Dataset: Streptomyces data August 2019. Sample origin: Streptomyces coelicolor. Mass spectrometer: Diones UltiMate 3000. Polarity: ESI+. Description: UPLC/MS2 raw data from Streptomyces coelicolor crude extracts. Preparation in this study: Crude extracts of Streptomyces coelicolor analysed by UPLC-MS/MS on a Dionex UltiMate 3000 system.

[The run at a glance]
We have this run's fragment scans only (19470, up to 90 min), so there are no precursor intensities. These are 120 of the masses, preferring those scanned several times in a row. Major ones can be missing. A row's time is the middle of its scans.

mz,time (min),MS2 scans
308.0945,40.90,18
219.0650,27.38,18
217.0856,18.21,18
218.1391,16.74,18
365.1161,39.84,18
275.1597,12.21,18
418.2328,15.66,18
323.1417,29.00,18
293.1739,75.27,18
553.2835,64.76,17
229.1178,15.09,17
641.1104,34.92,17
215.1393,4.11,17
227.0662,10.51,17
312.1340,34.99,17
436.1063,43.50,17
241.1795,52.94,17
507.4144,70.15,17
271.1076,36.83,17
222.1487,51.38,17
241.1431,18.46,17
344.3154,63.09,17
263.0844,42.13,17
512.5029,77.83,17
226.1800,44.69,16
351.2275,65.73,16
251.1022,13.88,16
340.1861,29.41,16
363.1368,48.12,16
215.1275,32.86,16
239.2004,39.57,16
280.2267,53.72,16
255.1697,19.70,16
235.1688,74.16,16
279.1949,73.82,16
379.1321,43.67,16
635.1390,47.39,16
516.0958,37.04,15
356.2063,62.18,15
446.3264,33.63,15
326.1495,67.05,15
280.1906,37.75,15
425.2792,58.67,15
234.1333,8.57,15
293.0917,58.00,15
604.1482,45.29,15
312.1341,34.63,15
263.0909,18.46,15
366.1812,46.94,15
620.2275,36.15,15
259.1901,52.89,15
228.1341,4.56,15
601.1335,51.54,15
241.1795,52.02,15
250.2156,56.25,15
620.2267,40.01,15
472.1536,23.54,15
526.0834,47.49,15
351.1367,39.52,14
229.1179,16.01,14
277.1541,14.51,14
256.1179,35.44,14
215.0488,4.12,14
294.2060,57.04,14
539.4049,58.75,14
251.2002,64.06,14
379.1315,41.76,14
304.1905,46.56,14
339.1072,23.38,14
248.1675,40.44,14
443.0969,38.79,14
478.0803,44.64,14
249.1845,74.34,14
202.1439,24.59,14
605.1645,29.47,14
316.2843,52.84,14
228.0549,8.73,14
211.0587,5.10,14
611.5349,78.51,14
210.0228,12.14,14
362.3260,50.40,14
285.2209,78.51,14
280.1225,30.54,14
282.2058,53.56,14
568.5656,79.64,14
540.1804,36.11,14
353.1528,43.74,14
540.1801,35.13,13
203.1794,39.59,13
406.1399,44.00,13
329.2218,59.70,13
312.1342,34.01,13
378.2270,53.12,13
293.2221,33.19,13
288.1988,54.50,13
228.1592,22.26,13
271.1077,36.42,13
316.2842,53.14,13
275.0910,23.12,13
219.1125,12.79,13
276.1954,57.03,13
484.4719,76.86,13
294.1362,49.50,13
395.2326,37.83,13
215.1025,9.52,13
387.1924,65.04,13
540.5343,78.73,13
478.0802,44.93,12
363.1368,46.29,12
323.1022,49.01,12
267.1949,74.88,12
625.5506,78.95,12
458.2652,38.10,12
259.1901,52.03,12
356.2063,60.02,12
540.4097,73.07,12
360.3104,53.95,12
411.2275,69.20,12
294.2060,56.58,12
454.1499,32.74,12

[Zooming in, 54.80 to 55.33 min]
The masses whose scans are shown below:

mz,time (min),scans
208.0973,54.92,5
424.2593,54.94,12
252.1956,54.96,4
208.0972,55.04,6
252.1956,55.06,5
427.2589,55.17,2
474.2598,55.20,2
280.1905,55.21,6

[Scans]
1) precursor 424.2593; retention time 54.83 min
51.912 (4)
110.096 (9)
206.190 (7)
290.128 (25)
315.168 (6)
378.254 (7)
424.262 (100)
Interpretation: Tentative formulas, best first: C25H34N3O3+ 0.89. The first would be C25H33N3O3 as [M+H]+. If C25H34N3O3+: peaks explained: 378.254 C24H32N3O+, 315.168 C18H23N2O3+, 206.190 C14H24N+, 110.096 C7H12N+. Mass differences fit CH2O2 to 378.254.

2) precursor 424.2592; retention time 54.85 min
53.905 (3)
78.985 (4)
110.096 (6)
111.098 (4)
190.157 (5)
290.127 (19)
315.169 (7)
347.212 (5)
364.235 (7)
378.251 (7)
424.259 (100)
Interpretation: Tentative composition C25H34N3O3+. A better scan would help confirm this.

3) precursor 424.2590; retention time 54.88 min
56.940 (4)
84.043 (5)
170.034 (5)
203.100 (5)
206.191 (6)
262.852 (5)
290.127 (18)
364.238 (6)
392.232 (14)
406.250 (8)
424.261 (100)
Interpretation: Tentative composition C25H34N3O3+.
Peak assignments:
206.191 C14H24N+
364.238 C23H30N3O+ (loss of C2H4O2)
392.232 C24H30N3O2+ (loss of CH4O)
406.250 C25H32N3O2+ (loss of H2O)
424.261 precursor

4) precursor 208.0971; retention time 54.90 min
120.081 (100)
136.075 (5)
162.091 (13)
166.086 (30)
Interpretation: Tentatively N-acetylphenylalanine, CC(=O)NC(Cc1ccccc1)C(=O)O (C11H13NO3, [M+H]+). Class: Carboxylic acids and derivatives.
Peak assignments:
120.081 C8H10N+ (loss of C3H4O3)
136.075 C8H10NO+ (loss of C3H4O2)
162.091 C10H12NO+ (loss of CH2O2)
166.086 C9H12NO2+ (loss of C2H2O)
Possible structures for C11H13NO3 [M+H]+ (probability):
N-acetylphenylalanine, CC(=O)NC(Cc1ccccc1)C(=O)O 61%
not listed 39%

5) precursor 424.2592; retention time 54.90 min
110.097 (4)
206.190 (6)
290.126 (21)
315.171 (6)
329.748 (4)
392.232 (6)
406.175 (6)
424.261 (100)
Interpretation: Tentative composition C25H34N3O3+.

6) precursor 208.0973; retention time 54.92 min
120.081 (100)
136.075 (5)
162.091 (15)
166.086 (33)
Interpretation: Tentatively N-acetylphenylalanine, CC(=O)NC(Cc1ccccc1)C(=O)O (C11H13NO3, [M+H]+). Class: Carboxylic acids and derivatives.
Peak assignments:
120.081 C8H10N+ (loss of C3H4O3)
136.075 C8H10NO+ (loss of C3H4O2)
162.091 C10H12NO+ (loss of CH2O2)
166.086 C9H12NO2+ (loss of C2H2O)
Possible structures for C11H13NO3 [M+H]+ (probability):
N-acetylphenylalanine, CC(=O)NC(Cc1ccccc1)C(=O)O 61%
not listed 39%

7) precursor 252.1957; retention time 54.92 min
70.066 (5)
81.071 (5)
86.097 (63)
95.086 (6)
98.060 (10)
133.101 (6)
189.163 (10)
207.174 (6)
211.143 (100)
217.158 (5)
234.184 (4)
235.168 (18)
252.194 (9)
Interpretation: Composition C15H26NO2+; not identified further. Some main peaks are unassigned, so the spectrum may be mixed.

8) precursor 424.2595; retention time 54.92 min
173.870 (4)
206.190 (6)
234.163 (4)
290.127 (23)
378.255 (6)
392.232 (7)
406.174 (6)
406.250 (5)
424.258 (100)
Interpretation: Tentative composition C25H34N3O3+. A better scan would help confirm this.

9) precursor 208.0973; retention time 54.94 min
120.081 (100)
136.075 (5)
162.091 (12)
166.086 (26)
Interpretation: Tentatively N-acetylphenylalanine, CC(=O)NC(Cc1ccccc1)C(=O)O (C11H13NO3, [M+H]+). Class: Carboxylic acids and derivatives.
Peak assignments:
120.081 C8H10N+ (loss of C3H4O3)
136.075 C8H10NO+ (loss of C3H4O2)
162.091 C10H12NO+ (loss of CH2O2)
166.086 C9H12NO2+ (loss of C2H2O)
Possible structures for C11H13NO3 [M+H]+ (probability):
N-acetylphenylalanine, CC(=O)NC(Cc1ccccc1)C(=O)O 61%
not listed 39%

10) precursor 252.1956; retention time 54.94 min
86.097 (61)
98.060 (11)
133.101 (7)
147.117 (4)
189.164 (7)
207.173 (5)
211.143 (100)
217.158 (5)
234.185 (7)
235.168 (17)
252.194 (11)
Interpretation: Composition C15H26NO2+; not identified further.

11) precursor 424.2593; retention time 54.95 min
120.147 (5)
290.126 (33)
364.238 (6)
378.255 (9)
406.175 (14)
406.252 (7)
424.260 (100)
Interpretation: Tentative composition C25H34N3O3+. A better scan would help confirm this.

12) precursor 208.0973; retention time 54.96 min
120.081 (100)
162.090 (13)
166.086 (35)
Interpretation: Tentatively N-acetylphenylalanine, CC(=O)NC(Cc1ccccc1)C(=O)O (C11H13NO3, [M+H]+). Class: Carboxylic acids and derivatives.
Peak assignments:
120.081 C8H10N+ (loss of C3H4O3)
162.090 C10H12NO+ (loss of CH2O2)
166.086 C9H12NO2+ (loss of C2H2O)
Possible structures for C11H13NO3 [M+H]+ (probability):
N-acetylphenylalanine, CC(=O)NC(Cc1ccccc1)C(=O)O 61%
not listed 39%

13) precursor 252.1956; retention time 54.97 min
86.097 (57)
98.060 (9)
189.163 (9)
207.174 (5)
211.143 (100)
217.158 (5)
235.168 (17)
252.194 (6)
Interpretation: Composition C15H26NO2+; not identified further. Some main peaks are unassigned, so the spectrum may be mixed.

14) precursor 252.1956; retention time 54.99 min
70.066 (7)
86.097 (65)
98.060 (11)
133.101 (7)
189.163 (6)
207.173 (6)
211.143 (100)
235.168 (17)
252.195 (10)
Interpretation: Composition C15H26NO2+; not identified further. Some main peaks are unassigned, so the spectrum may be mixed.

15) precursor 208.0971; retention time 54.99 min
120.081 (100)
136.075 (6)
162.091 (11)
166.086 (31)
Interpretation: Tentatively N-acetylphenylalanine, CC(=O)NC(Cc1ccccc1)C(=O)O (C11H13NO3, [M+H]+). Class: Carboxylic acids and derivatives.
Peak assignments:
120.081 C8H10N+ (loss of C3H4O3)
136.075 C8H10NO+ (loss of C3H4O2)
162.091 C10H12NO+ (loss of CH2O2)
166.086 C9H12NO2+ (loss of C2H2O)
Possible structures for C11H13NO3 [M+H]+ (probability):
N-acetylphenylalanine, CC(=O)NC(Cc1ccccc1)C(=O)O 61%
not listed 39%

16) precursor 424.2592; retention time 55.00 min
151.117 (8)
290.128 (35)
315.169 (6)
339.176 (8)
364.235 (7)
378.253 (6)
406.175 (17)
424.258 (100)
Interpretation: Tentative composition C25H34N3O3+. A better scan would help confirm this.
Peak assignments:
290.128 C20H18O2+•
315.169 C18H23N2O3+ (loss of C7H11N)
364.235 C23H30N3O+ (loss of C2H4O2)
378.253 C24H32N3O+ (loss of CH2O2)
424.258 precursor

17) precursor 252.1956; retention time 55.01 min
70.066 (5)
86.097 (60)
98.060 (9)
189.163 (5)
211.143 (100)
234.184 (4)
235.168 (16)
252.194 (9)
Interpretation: Composition C15H26NO2+; not identified further. Some main peaks are unassigned, so the spectrum may be mixed.

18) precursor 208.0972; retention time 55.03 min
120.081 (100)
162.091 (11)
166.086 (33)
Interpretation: Tentatively N-acetylphenylalanine, CC(=O)NC(Cc1ccccc1)C(=O)O (C11H13NO3, [M+H]+). Class: Carboxylic acids and derivatives.
Peak assignments:
120.081 C8H10N+ (loss of C3H4O3)
162.091 C10H12NO+ (loss of CH2O2)
166.086 C9H12NO2+ (loss of C2H2O)
Possible structures for C11H13NO3 [M+H]+ (probability):
N-acetylphenylalanine, CC(=O)NC(Cc1ccccc1)C(=O)O 61%
not listed 39%

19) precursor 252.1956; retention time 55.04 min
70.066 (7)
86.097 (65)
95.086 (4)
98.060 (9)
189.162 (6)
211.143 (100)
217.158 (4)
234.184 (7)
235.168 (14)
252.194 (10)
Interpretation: Composition C15H26NO2+; not identified further. Some main peaks are unassigned, so the spectrum may be mixed.

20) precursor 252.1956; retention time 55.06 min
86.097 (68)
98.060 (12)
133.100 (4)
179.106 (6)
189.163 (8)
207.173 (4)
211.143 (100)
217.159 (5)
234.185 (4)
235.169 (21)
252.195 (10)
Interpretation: Composition C15H26NO2+; not identified further.
Peak assignments:
86.097 C5H12N+ (loss of C10H14O2)
98.060 C5H8NO+ (loss of C10H18O)
133.100 C10H13+ (loss of C5H13NO2)
179.106 C11H15O2+ (loss of C4H11N)
189.163 C14H21+ (loss of CH5NO2)
207.173 C14H23O+ (loss of CH3NO)
217.159 C15H21O+ (loss of H2O + NH3)
234.185 C15H24NO+ (loss of H2O)
235.169 C15H23O2+ (loss of NH3)
252.195 precursor

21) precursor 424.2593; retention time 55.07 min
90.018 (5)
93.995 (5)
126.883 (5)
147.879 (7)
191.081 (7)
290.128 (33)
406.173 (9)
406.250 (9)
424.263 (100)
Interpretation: Tentative formulas, best first: C25H34N3O3+ 0.59. The first would be C25H33N3O3 as [M+H]+. If C25H34N3O3+: peaks explained: 406.250 C25H32N3O2+, 191.081 C10H11N2O2+, 90.018 C2H4NO3+. Mass differences fit H2O to 406.250.

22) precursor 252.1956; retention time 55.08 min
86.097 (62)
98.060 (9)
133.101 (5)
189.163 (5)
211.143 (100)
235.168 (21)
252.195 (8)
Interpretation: Composition C15H26NO2+; not identified further. Some main peaks are unassigned, so the spectrum may be mixed.

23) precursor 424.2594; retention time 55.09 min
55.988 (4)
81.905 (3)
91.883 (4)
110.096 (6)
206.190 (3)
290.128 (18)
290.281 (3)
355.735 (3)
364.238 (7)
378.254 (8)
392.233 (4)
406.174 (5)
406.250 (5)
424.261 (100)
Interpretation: Tentative composition C25H34N3O3+.
Peak assignments:
110.096 C7H12N+
206.190 C14H24N+
290.128 C20H18O2+•
364.238 C23H30N3O+ (loss of C2H4O2)
378.254 C24H32N3O+ (loss of CH2O2)
392.233 C24H30N3O2+ (loss of CH4O)
406.250 C25H32N3O2+ (loss of H2O)
424.261 precursor

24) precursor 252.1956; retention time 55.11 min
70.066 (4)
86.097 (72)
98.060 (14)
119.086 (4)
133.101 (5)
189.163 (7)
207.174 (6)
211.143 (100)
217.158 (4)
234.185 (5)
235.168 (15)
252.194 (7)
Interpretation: Composition C15H26NO2+; not identified further.
Peak assignments:
70.066 C4H8N+ (loss of C11H18O2)
86.097 C5H12N+ (loss of C10H14O2)
98.060 C5H8NO+ (loss of C10H18O)
119.086 C9H11+ (loss of C6H15NO2)
133.101 C10H13+ (loss of C5H13NO2)
189.163 C14H21+ (loss of CH5NO2)
207.174 C14H23O+ (loss of CH3NO)
217.158 C15H21O+ (loss of H2O + NH3)
234.185 C15H24NO+ (loss of H2O)
235.168 C15H23O2+ (loss of NH3)
252.194 precursor

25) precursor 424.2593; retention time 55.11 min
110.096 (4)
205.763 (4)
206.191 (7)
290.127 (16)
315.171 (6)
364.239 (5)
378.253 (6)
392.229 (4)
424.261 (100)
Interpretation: Tentative composition C25H34N3O3+.
Peak assignments:
110.096 C7H12N+
206.191 C14H24N+
315.171 C18H23N2O3+ (loss of C7H11N)
364.239 C23H30N3O+ (loss of C2H4O2)
378.253 C24H32N3O+ (loss of CH2O2)
424.261 precursor

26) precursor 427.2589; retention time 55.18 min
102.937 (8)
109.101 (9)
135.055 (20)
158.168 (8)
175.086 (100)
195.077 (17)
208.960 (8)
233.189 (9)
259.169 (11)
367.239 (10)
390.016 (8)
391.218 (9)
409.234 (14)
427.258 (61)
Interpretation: Likely formula C25H34N2O4 ([M+H]+, ion C25H35N2O4+). A better scan would help confirm this.
Peak assignments:
109.101 C8H13+
135.055 C7H7N2O+
175.086 C10H11N2O+
195.077 C9H11N2O3+
233.189 C16H25O+ (loss of C9H10N2O3)
259.169 C17H23O2+ (loss of C8H12N2O2)
367.239 C23H31N2O2+ (loss of C2H4O2)
427.258 precursor
Possible structures for C25H34N2O4 [M+H]+ (probability):
CCCCCCCCCCCC1=C(O)C(=O)C=C(Nc2ccc(NC(C)=O)cc2)C1=O 29%
not listed 71%

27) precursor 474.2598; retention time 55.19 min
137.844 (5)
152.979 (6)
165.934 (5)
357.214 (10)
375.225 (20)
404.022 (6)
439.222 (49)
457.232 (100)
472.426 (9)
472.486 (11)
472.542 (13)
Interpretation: Tentative composition C25H36N3O6+.
Peak assignments:
375.225 C21H31N2O4+ (loss of C4H5NO2)
439.222 C25H31N2O5+ (loss of H2O + NH3)
457.232 C25H33N2O6+ (loss of NH3)

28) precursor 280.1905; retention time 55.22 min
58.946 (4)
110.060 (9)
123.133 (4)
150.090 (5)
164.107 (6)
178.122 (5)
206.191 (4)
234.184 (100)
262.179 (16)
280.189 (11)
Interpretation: Likely formula C16H25NO3 ([M+H]+, ion C16H26NO3+).
Peak assignments:
110.060 C6H8NO+ (loss of C10H18O2)
150.090 C9H12NO+ (loss of C7H14O2)
164.107 C10H14NO+ (loss of C6H12O2)
178.122 C11H16NO+ (loss of C5H10O2)
206.191 C14H24N+ (loss of C2H2O3)
234.184 C15H24NO+ (loss of CH2O2)
262.179 C16H24NO2+ (loss of H2O)
280.189 precursor

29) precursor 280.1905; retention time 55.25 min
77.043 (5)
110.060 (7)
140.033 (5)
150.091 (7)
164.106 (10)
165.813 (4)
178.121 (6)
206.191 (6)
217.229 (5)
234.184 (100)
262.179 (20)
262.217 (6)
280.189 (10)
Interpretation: Likely formula C16H25NO3 ([M+H]+, ion C16H26NO3+).
Peak assignments:
110.060 C6H8NO+ (loss of C10H18O2)
140.033 C6H6NO3+ (loss of C10H20)
150.091 C9H12NO+ (loss of C7H14O2)
164.106 C10H14NO+ (loss of C6H12O2)
178.121 C11H16NO+ (loss of C5H10O2)
206.191 C14H24N+ (loss of C2H2O3)
234.184 C15H24NO+ (loss of CH2O2)
262.179 C16H24NO2+ (loss of H2O)
280.189 precursor

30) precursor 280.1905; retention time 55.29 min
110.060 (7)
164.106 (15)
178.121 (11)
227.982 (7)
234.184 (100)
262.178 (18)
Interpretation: Likely formula C16H25NO3 ([M+H]+, ion C16H26NO3+).
Peak assignments:
110.060 C6H8NO+ (loss of C10H18O2)
164.106 C10H14NO+ (loss of C6H12O2)
178.121 C11H16NO+ (loss of C5H10O2)
234.184 C15H24NO+ (loss of CH2O2)
262.178 C16H24NO2+ (loss of H2O)

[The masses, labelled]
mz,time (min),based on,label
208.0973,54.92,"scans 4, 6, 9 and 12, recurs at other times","tentatively N-acetylphenylalanine, C11H13NO3 [M+H]+ (perhaps background, or a peak's tail)"
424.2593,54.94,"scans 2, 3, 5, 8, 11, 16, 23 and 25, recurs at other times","tentatively C25H34N3O3+ (perhaps background, or a peak's tail)"
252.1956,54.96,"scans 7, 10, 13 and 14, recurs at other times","probably C15H26NO2+ (the spectrum may be mixed) (perhaps background, or a peak's tail)"
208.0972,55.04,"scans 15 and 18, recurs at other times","tentatively N-acetylphenylalanine, C11H13NO3 [M+H]+ (perhaps background, or a peak's tail)"
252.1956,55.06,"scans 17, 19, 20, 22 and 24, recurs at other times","probably C15H26NO2+ (the spectrum may be mixed) (perhaps background, or a peak's tail)"
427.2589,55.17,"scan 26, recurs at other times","probably C25H34N2O4 [M+H]+ (perhaps background, or a peak's tail)"
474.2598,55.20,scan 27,tentatively C25H36N3O6+
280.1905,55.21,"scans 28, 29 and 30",probably C16H25NO3 [M+H]+